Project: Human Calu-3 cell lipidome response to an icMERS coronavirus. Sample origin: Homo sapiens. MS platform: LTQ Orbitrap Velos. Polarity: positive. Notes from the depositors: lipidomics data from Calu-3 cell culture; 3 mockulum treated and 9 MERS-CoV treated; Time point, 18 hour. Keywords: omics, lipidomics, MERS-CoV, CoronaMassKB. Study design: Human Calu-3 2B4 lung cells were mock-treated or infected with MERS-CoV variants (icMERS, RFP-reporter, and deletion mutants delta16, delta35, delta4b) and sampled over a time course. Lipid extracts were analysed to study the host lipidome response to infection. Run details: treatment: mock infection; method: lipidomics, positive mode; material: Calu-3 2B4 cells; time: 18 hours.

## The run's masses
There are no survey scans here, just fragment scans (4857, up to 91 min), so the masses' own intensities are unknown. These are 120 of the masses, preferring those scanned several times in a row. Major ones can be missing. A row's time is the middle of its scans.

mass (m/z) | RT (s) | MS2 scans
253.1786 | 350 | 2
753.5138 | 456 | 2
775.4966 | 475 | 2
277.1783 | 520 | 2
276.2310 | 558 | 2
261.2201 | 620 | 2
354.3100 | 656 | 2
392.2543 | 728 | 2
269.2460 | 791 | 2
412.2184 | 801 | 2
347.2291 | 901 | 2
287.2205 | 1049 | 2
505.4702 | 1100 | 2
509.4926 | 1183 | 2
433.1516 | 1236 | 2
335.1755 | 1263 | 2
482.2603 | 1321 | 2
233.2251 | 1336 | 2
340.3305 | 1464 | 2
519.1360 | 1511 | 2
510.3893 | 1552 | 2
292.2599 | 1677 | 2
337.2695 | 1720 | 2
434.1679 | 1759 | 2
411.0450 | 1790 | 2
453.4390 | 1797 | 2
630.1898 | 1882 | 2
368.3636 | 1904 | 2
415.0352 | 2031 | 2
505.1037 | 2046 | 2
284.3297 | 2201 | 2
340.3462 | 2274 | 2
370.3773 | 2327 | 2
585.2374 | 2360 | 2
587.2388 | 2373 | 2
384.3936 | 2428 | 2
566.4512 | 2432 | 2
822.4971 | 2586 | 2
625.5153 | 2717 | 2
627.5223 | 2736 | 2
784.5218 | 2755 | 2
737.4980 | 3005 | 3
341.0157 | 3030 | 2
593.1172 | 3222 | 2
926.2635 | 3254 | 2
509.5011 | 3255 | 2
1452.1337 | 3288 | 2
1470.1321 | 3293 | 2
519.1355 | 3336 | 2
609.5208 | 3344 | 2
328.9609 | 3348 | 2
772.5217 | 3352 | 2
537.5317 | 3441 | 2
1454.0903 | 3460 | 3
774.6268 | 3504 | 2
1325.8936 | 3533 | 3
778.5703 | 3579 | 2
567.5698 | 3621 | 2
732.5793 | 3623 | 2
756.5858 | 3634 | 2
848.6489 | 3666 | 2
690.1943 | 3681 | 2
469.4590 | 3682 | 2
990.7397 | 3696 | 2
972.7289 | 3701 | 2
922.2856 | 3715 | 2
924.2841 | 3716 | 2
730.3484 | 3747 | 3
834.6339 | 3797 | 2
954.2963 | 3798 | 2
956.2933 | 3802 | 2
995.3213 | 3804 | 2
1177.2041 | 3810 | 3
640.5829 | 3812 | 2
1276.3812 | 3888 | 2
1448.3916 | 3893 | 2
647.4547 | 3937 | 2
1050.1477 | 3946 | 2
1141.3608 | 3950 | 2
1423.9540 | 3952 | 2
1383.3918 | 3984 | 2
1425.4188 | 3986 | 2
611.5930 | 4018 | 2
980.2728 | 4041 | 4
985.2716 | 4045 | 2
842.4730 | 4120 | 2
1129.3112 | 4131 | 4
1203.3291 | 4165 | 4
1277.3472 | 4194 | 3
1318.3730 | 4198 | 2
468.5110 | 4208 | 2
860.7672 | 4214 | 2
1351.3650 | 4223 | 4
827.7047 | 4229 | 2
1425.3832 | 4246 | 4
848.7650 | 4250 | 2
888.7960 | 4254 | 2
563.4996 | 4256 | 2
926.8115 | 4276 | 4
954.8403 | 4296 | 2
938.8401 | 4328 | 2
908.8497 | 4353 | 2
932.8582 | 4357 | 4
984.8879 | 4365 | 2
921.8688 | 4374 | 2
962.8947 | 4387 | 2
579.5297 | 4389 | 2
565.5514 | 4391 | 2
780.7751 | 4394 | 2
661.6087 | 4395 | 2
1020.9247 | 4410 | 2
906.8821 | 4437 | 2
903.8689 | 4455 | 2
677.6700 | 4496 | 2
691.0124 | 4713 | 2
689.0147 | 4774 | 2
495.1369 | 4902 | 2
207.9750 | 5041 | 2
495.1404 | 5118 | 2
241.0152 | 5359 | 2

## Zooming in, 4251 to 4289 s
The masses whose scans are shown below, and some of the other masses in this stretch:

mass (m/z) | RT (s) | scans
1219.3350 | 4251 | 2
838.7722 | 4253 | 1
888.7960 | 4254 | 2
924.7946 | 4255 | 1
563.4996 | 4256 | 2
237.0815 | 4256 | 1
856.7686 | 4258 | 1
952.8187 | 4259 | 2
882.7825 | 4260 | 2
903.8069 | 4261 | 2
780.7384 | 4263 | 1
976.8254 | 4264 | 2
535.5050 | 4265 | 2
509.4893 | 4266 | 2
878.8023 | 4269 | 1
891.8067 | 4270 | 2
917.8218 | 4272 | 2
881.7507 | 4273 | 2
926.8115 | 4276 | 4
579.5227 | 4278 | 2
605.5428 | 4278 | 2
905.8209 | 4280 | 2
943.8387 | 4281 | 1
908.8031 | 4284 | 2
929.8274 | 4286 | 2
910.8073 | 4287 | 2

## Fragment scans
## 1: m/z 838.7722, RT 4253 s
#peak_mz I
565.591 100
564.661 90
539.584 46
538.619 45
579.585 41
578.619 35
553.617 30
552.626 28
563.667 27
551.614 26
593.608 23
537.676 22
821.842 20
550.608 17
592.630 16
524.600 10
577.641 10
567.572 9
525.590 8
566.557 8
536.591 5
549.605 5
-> Tentative composition C52H102NO6+. What was isolated is the M+2 isotope of that ion.

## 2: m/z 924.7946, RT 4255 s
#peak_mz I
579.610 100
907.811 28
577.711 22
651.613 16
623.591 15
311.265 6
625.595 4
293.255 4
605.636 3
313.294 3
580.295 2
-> Tentative composition C59H106NO6+.

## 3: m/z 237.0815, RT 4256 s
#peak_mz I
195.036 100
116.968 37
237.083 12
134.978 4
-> Reads as inorganic or metal-containing ion.

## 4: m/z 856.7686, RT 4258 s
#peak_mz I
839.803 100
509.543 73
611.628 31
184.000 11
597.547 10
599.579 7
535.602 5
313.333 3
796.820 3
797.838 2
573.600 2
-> Tentative composition C55H102NO5+. This scan alone may not settle the call.

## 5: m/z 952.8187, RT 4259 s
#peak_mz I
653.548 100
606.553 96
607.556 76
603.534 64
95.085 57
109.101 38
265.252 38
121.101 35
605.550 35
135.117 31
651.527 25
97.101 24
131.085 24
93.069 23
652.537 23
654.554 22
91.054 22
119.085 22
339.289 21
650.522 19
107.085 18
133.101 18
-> By mass alone: 135.117 C10H15+, 133.101 C10H13+, 131.085 C10H11+, 121.101 C9H13+, 119.085 C9H11+, 109.101 C8H13+, 107.085 C8H11+, 97.101 C7H13+, 95.085 C7H11+, 93.069 C7H9+, 91.054 C7H7+. Commonly read as 91.054 (benzyl or tropylium), though other structures fit. Formula: undetermined. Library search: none.

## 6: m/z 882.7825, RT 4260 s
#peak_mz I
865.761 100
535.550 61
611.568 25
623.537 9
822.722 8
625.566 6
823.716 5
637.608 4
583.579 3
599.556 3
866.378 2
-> Tentative composition C57H104NO5+. This scan alone may not settle the call.
Annotated peaks: 623.537 C42H71O3+; 823.716 C54H95O5+; 865.761 C57H101O5+

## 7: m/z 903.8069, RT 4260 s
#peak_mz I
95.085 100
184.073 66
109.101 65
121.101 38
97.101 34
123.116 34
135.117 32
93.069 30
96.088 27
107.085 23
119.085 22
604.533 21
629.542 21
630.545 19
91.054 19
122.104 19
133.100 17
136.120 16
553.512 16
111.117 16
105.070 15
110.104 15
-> By mass alone: 135.117 C10H15+, 133.100 C10H13+, 123.116 C9H15+, 121.101 C9H13+, 119.085 C9H11+, 111.117 C8H15+, 109.101 C8H13+, 107.085 C8H11+, 105.070 C8H9+, 97.101 C7H13+, 95.085 C7H11+, 93.069 C7H9+, 91.054 C7H7+. Commonly read as 91.054 (benzyl or tropylium), though other structures fit. Formula: undetermined. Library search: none. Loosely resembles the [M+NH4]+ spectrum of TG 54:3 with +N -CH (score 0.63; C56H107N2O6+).

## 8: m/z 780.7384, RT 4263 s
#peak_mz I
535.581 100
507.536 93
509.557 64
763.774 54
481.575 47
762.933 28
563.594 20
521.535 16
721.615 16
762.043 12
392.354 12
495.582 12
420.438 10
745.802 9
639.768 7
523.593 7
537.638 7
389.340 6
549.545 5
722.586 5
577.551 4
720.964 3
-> Tentative composition C49H98NO5+.

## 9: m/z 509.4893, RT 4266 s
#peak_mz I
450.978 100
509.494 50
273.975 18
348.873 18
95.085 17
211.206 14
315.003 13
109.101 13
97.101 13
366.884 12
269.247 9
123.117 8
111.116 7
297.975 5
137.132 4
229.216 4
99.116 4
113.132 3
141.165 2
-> By mass alone: 123.117 C9H15+, 111.116 C8H15+, 109.101 C8H13+, 97.101 C7H13+, 95.085 C7H11+. Formula: undetermined. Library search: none.

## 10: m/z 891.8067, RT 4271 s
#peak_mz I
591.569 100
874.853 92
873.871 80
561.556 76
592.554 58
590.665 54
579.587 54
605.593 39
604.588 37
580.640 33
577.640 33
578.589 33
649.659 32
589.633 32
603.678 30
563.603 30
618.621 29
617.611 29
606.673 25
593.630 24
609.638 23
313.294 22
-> Tentative composition C55H107N2O6+. This ion alone may not settle the call.

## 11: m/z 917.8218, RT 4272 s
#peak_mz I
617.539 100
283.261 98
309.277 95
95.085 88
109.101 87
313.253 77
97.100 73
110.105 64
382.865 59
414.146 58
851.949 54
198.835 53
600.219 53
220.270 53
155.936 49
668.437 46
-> Tentative composition C57H109N2O6+. This scan alone may not settle the call.

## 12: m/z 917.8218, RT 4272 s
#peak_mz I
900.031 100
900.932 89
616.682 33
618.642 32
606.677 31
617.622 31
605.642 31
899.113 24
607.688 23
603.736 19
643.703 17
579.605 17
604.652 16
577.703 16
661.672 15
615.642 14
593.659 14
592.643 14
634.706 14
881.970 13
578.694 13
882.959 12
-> Tentative composition C57H109N2O6+. This scan alone may not settle the call.

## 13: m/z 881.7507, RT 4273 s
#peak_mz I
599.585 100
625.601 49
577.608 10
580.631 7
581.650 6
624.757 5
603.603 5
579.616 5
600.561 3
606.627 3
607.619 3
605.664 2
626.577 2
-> The ion is C55H102NaO6+. This scan alone may not settle the call.

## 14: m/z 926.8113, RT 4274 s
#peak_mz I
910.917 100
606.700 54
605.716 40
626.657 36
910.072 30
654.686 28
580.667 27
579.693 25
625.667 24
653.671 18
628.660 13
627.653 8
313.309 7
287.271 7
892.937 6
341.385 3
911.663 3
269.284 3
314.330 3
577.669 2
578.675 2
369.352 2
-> Tentative composition C59H108NO6+.

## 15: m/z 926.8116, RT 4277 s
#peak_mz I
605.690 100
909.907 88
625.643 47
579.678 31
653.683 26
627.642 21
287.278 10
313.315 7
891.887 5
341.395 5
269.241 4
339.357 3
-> The ion is C59H108NO6+. This scan alone may not settle the call.

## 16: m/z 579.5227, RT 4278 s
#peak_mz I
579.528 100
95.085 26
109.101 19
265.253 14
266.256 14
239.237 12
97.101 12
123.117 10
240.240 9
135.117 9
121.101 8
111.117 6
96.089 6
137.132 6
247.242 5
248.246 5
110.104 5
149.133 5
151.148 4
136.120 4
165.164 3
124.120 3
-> By mass alone: 165.164 C12H21+, 151.148 C11H19+, 149.133 C11H17+, 137.132 C10H17+, 135.117 C10H15+, 123.117 C9H15+, 121.101 C9H13+, 111.117 C8H15+, 109.101 C8H13+, 97.101 C7H13+, 95.085 C7H11+. Formula: undetermined. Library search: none.

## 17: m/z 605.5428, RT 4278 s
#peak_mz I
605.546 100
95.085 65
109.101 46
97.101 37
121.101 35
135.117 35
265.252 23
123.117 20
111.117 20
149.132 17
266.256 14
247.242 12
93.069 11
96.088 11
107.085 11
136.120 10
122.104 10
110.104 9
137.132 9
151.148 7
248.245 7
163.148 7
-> By mass alone: 163.148 C12H19+, 151.148 C11H19+, 149.132 C11H17+, 137.132 C10H17+, 135.117 C10H15+, 123.117 C9H15+, 121.101 C9H13+, 111.117 C8H15+, 109.101 C8H13+, 107.085 C8H11+, 97.101 C7H13+, 95.085 C7H11+, 93.069 C7H9+. Formula: undetermined. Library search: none.

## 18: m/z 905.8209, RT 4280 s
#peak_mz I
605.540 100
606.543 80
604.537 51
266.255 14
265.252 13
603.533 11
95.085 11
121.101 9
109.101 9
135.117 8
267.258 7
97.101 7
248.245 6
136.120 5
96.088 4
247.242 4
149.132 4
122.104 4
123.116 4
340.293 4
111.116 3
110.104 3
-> By mass alone: 135.117 C10H15+, 121.101 C9H13+, 109.101 C8H13+, 97.101 C7H13+, 95.085 C7H11+. Formula: undetermined. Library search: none.

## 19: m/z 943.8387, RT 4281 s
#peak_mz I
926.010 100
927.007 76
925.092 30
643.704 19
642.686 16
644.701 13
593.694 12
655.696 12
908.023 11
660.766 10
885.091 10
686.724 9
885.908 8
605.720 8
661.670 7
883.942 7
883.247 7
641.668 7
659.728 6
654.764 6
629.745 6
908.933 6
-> Tentative composition C59H111N2O6+. This ion alone may not settle the call.

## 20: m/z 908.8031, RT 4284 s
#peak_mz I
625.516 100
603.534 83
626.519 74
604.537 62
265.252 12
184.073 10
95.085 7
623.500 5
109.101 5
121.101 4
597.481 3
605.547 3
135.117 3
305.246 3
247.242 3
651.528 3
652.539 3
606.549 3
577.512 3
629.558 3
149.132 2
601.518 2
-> Tentative composition C59H106NO5+. This ion alone may not settle the call.
Annotated peaks: 95.085 C7H11+; 109.101 C8H13+; 121.101 C9H13+; 265.252 C18H33O+; 603.534 C39H71O4+; 623.500 C41H67O4+; 625.516 C41H69O4+

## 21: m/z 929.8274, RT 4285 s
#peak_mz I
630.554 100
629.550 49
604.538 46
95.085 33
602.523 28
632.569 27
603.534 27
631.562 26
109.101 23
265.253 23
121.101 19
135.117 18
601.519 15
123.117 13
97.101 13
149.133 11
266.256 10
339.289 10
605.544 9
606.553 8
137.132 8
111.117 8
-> Tentative composition C59H110NO6+. What was isolated is the M+1 isotope of that ion.

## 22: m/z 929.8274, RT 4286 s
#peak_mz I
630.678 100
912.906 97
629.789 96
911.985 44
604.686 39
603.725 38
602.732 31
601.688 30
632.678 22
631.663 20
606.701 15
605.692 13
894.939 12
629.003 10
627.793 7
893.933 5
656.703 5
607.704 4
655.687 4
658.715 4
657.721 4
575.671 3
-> Tentative composition C59H110NO6+. What was isolated is the M+1 isotope of that ion.

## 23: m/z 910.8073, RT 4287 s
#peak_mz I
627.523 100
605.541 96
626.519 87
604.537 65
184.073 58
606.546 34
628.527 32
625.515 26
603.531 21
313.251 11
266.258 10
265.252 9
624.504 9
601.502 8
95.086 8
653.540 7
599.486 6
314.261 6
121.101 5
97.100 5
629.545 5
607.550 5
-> By mass alone: 121.101 C9H13+, 95.086 C7H11+. Formula: undetermined. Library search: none.

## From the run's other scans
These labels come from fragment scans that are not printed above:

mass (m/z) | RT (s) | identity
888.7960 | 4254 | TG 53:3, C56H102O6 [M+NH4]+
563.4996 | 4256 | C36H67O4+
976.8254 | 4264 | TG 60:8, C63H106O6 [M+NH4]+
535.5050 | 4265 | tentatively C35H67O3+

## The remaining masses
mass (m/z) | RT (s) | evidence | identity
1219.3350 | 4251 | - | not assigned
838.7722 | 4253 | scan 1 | perhaps an isotope peak of C52H102NO6+
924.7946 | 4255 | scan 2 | tentatively C59H106NO6+
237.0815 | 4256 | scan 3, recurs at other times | probably an inorganic or metal-containing ion (perhaps background, or a peak's tail)
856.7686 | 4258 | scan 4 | tentatively C55H102NO5+
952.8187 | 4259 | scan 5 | not assigned
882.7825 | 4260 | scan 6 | tentatively C57H104NO5+
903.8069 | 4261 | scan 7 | not assigned
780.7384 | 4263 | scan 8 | tentatively C49H98NO5+
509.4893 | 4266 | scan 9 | not assigned
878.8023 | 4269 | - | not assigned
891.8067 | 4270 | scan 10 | tentatively C55H107N2O6+
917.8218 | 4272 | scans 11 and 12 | tentatively C57H109N2O6+
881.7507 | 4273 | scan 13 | probably C55H102NaO6+
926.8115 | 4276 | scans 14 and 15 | tentatively C59H108NO6+
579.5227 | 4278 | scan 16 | not assigned
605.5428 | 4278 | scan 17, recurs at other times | not assigned (perhaps background, or a peak's tail)
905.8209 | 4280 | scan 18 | not assigned
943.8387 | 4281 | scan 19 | tentatively C59H111N2O6+
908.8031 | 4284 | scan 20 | tentatively C59H106NO5+
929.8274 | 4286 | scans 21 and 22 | perhaps an isotope peak of C59H110NO6+
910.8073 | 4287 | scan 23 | not assigned